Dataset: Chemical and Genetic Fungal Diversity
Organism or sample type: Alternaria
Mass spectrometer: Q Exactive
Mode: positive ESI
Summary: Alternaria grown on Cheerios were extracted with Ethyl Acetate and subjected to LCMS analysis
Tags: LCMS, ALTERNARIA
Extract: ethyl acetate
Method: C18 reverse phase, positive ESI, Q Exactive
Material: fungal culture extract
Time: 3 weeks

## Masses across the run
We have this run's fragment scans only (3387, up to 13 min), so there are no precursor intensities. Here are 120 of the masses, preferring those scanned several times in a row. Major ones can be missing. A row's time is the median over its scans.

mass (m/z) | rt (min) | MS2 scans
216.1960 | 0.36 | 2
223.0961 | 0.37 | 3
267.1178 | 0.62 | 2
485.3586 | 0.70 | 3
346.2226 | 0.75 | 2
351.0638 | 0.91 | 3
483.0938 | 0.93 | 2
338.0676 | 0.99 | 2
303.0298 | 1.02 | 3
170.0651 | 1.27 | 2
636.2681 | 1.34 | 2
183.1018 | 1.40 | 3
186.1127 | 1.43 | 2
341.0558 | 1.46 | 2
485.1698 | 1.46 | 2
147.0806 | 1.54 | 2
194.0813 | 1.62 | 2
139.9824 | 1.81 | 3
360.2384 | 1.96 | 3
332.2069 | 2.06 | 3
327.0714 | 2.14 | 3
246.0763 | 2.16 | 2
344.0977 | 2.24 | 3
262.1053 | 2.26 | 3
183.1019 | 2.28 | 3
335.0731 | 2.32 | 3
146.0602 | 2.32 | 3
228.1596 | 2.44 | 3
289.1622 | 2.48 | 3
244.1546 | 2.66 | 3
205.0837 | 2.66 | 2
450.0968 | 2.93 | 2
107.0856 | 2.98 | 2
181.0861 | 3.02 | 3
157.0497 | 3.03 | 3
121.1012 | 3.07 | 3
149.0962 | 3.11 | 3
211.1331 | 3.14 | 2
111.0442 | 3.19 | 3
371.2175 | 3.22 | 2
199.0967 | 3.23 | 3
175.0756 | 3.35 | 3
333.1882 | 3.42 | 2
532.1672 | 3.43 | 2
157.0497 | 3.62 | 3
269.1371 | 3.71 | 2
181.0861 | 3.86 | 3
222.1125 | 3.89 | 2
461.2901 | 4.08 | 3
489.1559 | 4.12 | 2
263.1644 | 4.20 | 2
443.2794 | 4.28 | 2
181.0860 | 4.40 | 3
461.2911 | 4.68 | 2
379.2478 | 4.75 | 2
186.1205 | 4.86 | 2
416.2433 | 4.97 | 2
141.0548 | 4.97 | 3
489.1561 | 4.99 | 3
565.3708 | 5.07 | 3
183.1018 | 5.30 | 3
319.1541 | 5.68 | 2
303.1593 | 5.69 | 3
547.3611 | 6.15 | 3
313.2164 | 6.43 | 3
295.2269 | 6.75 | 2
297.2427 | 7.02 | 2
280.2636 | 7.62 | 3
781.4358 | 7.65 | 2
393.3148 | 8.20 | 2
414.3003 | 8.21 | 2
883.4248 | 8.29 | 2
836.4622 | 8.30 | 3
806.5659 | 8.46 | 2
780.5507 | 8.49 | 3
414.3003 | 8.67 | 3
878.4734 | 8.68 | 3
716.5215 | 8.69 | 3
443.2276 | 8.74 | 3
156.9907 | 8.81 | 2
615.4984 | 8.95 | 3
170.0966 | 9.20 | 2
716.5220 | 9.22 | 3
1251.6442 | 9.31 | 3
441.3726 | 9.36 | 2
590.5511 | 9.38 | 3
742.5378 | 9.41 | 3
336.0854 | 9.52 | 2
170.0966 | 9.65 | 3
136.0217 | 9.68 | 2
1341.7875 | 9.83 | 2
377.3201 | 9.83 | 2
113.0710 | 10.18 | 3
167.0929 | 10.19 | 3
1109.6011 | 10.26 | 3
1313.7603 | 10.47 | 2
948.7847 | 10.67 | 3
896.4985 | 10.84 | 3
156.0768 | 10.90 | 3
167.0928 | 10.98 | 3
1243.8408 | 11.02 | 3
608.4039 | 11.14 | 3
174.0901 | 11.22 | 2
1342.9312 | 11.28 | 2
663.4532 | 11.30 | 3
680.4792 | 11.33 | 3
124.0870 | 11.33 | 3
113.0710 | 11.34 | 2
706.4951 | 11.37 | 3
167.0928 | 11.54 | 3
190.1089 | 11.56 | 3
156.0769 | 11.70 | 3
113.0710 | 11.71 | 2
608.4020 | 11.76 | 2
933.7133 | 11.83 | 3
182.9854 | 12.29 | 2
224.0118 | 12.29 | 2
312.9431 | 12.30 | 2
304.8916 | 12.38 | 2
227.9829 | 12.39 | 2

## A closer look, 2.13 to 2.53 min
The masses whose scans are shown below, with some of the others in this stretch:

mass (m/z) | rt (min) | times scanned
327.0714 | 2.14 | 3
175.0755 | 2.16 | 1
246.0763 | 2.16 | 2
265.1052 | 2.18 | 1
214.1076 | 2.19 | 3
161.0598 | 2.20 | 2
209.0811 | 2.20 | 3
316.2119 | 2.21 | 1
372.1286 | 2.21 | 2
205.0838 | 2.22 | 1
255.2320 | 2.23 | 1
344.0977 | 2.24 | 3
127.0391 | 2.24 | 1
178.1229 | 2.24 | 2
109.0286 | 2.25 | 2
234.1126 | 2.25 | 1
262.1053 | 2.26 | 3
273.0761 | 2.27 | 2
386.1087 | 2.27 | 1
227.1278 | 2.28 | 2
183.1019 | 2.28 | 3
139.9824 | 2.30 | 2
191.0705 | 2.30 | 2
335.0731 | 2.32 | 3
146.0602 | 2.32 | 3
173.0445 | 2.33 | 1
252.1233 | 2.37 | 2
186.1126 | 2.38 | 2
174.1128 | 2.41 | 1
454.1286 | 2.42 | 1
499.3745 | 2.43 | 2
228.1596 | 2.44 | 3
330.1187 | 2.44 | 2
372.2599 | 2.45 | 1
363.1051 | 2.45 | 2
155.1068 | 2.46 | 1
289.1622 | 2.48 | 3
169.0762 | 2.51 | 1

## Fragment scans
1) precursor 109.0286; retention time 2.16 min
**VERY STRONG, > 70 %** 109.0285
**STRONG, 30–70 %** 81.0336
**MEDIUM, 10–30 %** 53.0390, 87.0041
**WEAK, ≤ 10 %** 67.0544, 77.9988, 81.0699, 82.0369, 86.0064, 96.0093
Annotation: Composition C6H5O2+; not identified further. Confidence 1.00.
Candidates, with the chance of each: 1,4-benzoquinone, O=C1C=CC(=O)C=C1 as [M+H]+ 27%; 5-Hydroxymethyl-2-furancarboxaldehyde, O=Cc1ccc(CO)o1 as [M+H-H2O]+ 10%; 1,2-Benzoquinone, O=C1C=CC=CC1=O as [M+H]+ 6%; something else 57%
Assigned peaks: 53.0390 C4H5+ (C2O2 lost); 81.0336 C5H5O+ (CO lost); 109.0285 C6H5O2+ precursor

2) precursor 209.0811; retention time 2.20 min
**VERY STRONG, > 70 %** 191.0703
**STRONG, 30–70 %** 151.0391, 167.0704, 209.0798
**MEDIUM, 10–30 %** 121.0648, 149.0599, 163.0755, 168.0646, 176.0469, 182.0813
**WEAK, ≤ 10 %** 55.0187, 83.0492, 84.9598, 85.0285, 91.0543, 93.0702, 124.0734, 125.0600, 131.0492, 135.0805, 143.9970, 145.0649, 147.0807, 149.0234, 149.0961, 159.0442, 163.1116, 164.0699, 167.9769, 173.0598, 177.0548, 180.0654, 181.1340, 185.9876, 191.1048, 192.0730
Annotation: Composition C11H13O4+; not identified further. Confidence 1.00.
Assigned peaks: 55.0187 C3H3O+; 83.0492 C5H7O+; 85.0285 C4H5O2+; 91.0543 C7H7+; 93.0702 C7H9+; 121.0648 C8H9O+ (C3H4O3 lost); 125.0600 C7H9O2+ (C4H4O2 lost); 131.0492 C9H7O+ (C2H6O3 lost); 135.0805 C9H11O+ (C2H2O3 lost); 145.0649 C10H9O+ (CH2O2 + H2O lost); 147.0807 C10H11O+ (CH2O3 lost); 149.0234 C8H5O3+ (C3H8O lost); 149.0599 C9H9O2+ (C2H4O2 lost); 151.0391 C8H7O3+ (C3H6O lost); 159.0442 C10H7O2+; 163.0755 C10H11O2+ (CH2O2 lost); 167.0704 C9H11O3+ (C2H2O lost); 173.0598 C11H9O2+ (2 H2O lost); 176.0469 C10H8O3+•; 177.0548 C10H9O3+ (CH4O lost); 191.0703 C11H11O3+ (H2O lost); 209.0798 C11H13O4+ precursor

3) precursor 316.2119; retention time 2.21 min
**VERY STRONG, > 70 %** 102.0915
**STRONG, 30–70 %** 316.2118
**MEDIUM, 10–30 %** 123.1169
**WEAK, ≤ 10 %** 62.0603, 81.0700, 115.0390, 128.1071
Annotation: Ion C16H30NO5+, likely [M+H]+ of C16H29NO5; structure open. Confidence 0.91. Class: Fatty Acyls.
Candidates for C16H29NO5 [M+H]+, with the chance of each: COC(=O)CCC(=O)OCCN1C(C)(C)CC(O)CC1(C)C 11%; CC1(C)CC(OC(=O)CCCC(=O)O)CC(C)(C)N1CCO (in silico) 3%; COC(=O)CCC(=O)OC1CC(C)(C)N(CCO)C(C)(C)C1 (in silico) 3%; something else 83%
Assigned peaks: 62.0603 C2H8NO+; 81.0700 C6H9+; 102.0915 C5H12NO+; 123.1169 C9H15+; 316.2118 C16H30NO5+ precursor

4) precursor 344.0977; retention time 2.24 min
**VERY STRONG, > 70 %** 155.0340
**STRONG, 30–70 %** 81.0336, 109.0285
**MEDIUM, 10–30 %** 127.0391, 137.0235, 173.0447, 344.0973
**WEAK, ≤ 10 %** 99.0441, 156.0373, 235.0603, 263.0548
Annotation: Composition C14H18NO9+; not identified further. Confidence 0.98.
Assigned peaks: 81.0336 C5H5O+; 109.0285 C6H5O2+; 127.0391 C6H7O3+; 137.0235 C7H5O3+; 155.0340 C7H7O4+; 173.0447 C7H9O5+; 263.0548 C13H11O6+; 344.0973 C14H18NO9+ precursor

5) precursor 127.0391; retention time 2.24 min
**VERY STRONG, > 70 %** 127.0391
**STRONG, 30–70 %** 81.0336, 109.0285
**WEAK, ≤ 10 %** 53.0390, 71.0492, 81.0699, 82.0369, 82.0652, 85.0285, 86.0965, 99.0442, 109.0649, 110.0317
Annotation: Composition C6H7O3+; not identified further. Confidence 1.00.
Assigned peaks: 53.0390 C4H5+ (C2H2O3 lost); 71.0492 C4H7O+ (C2O2 lost); 81.0336 C5H5O+ (CH2O2 lost); 85.0285 C4H5O2+ (C2H2O lost); 99.0442 C5H7O2+ (CO lost); 109.0285 C6H5O2+ (H2O lost); 127.0391 C6H7O3+ precursor

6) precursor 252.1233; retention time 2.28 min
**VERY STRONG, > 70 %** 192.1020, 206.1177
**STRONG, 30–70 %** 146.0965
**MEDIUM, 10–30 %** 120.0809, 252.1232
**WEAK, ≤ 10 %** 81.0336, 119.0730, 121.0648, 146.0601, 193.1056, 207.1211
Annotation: Ion C13H18NO4+, likely [M+H]+ of C13H17NO4; structure open. Confidence 0.97. Class: Carboxylic acids and derivatives.
Candidates for C13H17NO4 [M+H]+, with the chance of each: COC(=O)C(C)NC(Cc1ccccc1)C(=O)O (in silico) 10%; 1-methyl hydrogen 3-phenyl-2(s),2'(s)-iminodipropionate, COC(=O)C(Cc1ccccc1)NC(C)C(=O)O 8%; CC(CC(=O)O)NC(Cc1ccccc1)C(=O)O (in silico) 4%; something else 78%
Assigned peaks: 81.0336 C5H5O+; 120.0809 C8H10N+; 121.0648 C8H9O+; 146.0601 C9H8NO+; 146.0965 C10H12N+; 192.1020 C11H14NO2+ (C2H4O2 lost); 206.1177 C12H16NO2+ (CH2O2 lost); 252.1232 C13H18NO4+ precursor

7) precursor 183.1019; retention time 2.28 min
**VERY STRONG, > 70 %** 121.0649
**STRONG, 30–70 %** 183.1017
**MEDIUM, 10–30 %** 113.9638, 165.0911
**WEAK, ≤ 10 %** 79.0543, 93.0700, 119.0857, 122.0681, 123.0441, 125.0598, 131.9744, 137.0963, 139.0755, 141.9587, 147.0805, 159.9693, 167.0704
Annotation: Composition C10H15O3+; not identified further. Confidence 1.00.
Assigned peaks: 79.0543 C6H7+; 93.0700 C7H9+ (C3H6O3 lost); 119.0857 C9H11+ (CH2O2 + H2O lost); 121.0649 C8H9O+ (C2H6O2 lost); 123.0441 C7H7O2+ (C3H8O lost); 125.0598 C7H9O2+ (C3H6O lost); 137.0963 C9H13O+ (CH2O2 lost); 139.0755 C8H11O2+ (C2H4O lost); 147.0805 C10H11O+ (2 H2O lost); 165.0911 C10H13O2+ (H2O lost); 183.1017 C10H15O3+ precursor

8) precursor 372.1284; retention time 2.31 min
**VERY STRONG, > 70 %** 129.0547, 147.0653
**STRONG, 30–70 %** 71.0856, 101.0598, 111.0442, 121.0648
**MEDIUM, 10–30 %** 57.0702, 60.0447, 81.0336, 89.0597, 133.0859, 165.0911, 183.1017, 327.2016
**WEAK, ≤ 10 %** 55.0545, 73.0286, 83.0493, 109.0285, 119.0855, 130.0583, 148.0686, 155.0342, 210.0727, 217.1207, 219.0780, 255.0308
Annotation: Ranked ion formulas (unconfirmed): C16H22NO9+ 0.52. Assuming C16H22NO9+: fragments: 183.1017 C10H15O3+, 165.0911 C10H13O2+, 155.0342 C7H7O4+, 147.0653 C6H11O4+, 133.0859 C6H13O3+, 129.0547 C6H9O3+, 121.0648 C8H9O+, 119.0855 C9H11+, 111.0442 C6H7O2+, 109.0285 C6H5O2+, 101.0598 C5H9O2+, 89.0597 C4H9O2+, 83.0493 C5H7O+, 81.0336 C5H5O+, 73.0286 C3H5O2+, 71.0856 C5H11+, 57.0702 C4H9+, 55.0545 C4H7+.

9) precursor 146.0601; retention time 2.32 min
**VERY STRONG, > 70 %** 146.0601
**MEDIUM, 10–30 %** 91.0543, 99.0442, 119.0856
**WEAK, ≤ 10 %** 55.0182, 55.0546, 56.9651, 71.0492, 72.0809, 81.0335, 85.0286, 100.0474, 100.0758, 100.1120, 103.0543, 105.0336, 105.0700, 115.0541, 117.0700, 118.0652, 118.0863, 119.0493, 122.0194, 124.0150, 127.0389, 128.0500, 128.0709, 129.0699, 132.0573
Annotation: Composition C9H8NO+; not identified further.

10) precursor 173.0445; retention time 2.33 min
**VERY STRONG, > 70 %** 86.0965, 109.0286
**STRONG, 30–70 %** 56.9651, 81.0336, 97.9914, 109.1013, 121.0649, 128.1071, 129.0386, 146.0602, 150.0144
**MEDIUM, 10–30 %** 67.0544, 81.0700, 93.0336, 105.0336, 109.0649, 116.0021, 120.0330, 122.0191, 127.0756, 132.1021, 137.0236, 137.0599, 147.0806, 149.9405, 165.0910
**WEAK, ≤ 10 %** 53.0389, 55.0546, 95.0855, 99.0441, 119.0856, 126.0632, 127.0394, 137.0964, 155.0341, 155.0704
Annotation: Losses from the precursor: 2 H2O to 137.0236, CH2O2 + H2O to 109.0286. Fragments with one fitting formula: 155.0341 C7H7O4+, 127.0394 C6H7O3+, 109.0286 C6H5O2+, 99.0441 C5H7O2+, 93.0336 C6H5O+, 81.0336 C5H5O+, 67.0544 C5H7+, 55.0546 C4H7+, 53.0389 C4H5+.

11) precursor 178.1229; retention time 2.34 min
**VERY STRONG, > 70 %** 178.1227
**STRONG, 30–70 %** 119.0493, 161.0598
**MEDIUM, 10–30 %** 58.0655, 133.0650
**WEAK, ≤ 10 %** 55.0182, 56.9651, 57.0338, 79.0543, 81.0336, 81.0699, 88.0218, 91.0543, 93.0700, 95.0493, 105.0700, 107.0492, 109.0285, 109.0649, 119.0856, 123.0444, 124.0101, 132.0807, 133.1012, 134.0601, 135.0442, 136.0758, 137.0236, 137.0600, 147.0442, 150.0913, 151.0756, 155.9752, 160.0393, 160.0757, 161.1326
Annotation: Composition C11H16NO+; not identified further. Confidence 0.96.
Candidates for C11H16NO [M]+, with the chance of each: (2-formylphenyl)methyl-trimethylazanium, C[N+](C)(C)Cc1ccccc1C=O 25%; trimethyl(phenacyl)azanium, C[N+](C)(C)CC(=O)c1ccccc1 4%; (3-formylphenyl)methyl-trimethylazanium, C[N+](C)(C)Cc1cccc(C=O)c1 3%; something else 68%
Assigned peaks: 55.0182 C3H3O+; 57.0338 C3H5O+; 58.0655 C3H8N+; 79.0543 C6H7+ (C5H9NO lost); 81.0336 C5H5O+ (C6H11N lost); 81.0699 C6H9+ (C5H7NO lost); 91.0543 C7H7+ (C4H9NO lost); 93.0700 C7H9+ (C4H7NO lost); 95.0493 C6H7O+ (C5H9N lost); 105.0700 C8H9+ (C3H7NO lost); 107.0492 C7H7O+ (C4H9N lost); 109.0649 C7H9O+ (C4H7N lost); 119.0493 C8H7O+ (C3H9N lost); 119.0856 C9H11+ (C2H5NO lost); 132.0807 C9H10N+ (C2H6O lost); 133.0650 C9H9O+ (C2H7N lost); 133.1012 C10H13+ (CH3NO lost); 134.0601 C8H8NO+ (C3H8 lost); 136.0758 C8H10NO+ (C3H6 lost); 150.0913 C9H12NO+ (C2H4 lost); 178.1227 C11H16NO+ precursor

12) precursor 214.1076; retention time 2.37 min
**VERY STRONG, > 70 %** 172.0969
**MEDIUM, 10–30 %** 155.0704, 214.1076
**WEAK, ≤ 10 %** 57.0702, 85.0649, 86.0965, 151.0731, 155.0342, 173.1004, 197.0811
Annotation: Composition C10H16NO4+; not identified further. Confidence 1.00.
Assigned peaks: 57.0702 C4H9+; 85.0649 C5H9O+; 86.0965 C5H12N+; 155.0704 C8H11O3+ (C2H5NO lost); 172.0969 C8H14NO3+ (C2H2O lost); 214.1076 C10H16NO4+ precursor

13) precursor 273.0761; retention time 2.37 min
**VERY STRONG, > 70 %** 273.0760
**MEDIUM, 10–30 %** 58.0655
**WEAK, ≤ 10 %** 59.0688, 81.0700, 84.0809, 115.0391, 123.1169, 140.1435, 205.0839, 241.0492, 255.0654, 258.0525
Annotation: Tentative composition C15H13O5+.

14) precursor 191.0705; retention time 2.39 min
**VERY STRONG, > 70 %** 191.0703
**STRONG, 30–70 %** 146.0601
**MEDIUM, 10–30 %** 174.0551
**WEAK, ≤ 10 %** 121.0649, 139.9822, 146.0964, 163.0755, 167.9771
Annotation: Composition C11H11O3+; not identified further. Possibly formed in the source.

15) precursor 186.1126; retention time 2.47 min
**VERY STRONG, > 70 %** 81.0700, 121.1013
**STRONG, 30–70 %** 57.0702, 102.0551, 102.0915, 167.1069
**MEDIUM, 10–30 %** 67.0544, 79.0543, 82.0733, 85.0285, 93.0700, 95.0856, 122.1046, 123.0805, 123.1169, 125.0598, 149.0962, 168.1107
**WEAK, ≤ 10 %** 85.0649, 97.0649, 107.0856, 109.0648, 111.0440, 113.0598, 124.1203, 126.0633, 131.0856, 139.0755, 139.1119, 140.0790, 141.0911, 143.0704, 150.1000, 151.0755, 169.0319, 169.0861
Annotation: Ion C9H16NO3+, likely [M+H]+ of C9H15NO3; structure open. This scan alone may not settle the call. Confidence 0.77.
Candidates for C9H15NO3 [M+H]+, with the chance of each: CC(=O)CC(=O)NC(=O)CC(C)C (in silico) 6%; 2-methyl-N-(3-oxobutanoyl)butanamide, CCC(C)C(=O)NC(=O)CC(C)=O 5%; N-(3-oxobutanoyl)pentanamide, CCCCC(=O)NC(=O)CC(C)=O 4%; something else 85%
Assigned peaks: 57.0702 C4H9+; 67.0544 C5H7+; 79.0543 C6H7+; 81.0700 C6H9+; 85.0285 C4H5O2+; 85.0649 C5H9O+; 93.0700 C7H9+ (C2H7NO3 lost); 95.0856 C7H11+ (C2H5NO3 lost); 97.0649 C6H9O+ (C3H7NO2 lost); 102.0551 C4H8NO2+ (C5H8O lost); 102.0915 C5H12NO+ (C4H4O2 lost); 107.0856 C8H11+ (CH5NO3 lost); 109.0648 C7H9O+ (C2H7NO2 lost); 111.0440 C6H7O2+ (C3H9NO lost); 113.0598 C6H9O2+ (C3H7NO lost); 123.0805 C8H11O+ (CH5NO2 lost); 125.0598 C7H9O2+ (C2H7NO lost); 139.0755 C8H11O2+ (CH5NO lost); 141.0911 C8H13O2+ (CH3NO lost); 143.0704 C7H11O3+ (C2H5N lost); 151.0755 C9H11O2+ (H2O + NH3 lost); 169.0861 C9H13O3+ (NH3 lost)

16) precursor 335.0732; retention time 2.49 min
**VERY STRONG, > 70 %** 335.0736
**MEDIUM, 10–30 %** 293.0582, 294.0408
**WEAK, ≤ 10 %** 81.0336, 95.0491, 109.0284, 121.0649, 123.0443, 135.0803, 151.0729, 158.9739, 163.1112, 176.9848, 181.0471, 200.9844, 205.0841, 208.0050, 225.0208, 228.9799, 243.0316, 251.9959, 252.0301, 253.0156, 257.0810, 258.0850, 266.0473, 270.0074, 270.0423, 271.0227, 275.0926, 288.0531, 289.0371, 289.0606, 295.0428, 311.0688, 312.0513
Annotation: Tentative composition C14H16NaO8+. This ion alone may not settle the call.

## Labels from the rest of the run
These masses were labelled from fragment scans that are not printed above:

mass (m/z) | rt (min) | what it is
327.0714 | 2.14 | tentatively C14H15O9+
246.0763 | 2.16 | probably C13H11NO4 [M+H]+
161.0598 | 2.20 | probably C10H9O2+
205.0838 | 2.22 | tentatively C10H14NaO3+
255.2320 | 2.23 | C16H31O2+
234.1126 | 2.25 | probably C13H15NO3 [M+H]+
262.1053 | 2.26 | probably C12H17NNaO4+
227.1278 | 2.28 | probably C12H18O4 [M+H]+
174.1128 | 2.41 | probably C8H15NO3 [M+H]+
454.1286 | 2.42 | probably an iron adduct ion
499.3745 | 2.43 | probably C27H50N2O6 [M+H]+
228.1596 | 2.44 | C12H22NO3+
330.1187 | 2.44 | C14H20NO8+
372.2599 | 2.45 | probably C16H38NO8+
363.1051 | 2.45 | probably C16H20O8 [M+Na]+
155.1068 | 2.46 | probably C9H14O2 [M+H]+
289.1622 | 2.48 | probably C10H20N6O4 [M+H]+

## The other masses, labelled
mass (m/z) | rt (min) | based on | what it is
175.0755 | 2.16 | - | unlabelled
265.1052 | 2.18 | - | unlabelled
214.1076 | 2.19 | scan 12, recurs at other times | C10H16NO4+ (perhaps background, or a peak's tail)
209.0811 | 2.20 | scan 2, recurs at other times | C11H13O4+ (perhaps background, or a peak's tail)
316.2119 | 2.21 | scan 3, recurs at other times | probably C16H29NO5 [M+H]+ (perhaps background, or a peak's tail)
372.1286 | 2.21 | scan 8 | unlabelled
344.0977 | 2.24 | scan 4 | C14H18NO9+
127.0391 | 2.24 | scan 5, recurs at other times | C6H7O3+ (perhaps background, or a peak's tail)
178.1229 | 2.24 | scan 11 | C11H16NO+
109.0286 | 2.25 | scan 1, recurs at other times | C6H5O2+ (perhaps background, or a peak's tail)
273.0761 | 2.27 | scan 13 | tentatively C15H13O5+
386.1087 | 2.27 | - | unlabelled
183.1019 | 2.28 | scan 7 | C10H15O3+
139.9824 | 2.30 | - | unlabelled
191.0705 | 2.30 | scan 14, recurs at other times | probably C11H11O3+ (perhaps background, or a peak's tail)
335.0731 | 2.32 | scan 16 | tentatively C14H16NaO8+
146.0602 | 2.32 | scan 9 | probably C9H8NO+
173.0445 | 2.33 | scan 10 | unlabelled
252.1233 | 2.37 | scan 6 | probably C13H17NO4 [M+H]+
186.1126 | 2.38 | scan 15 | probably C9H15NO3 [M+H]+
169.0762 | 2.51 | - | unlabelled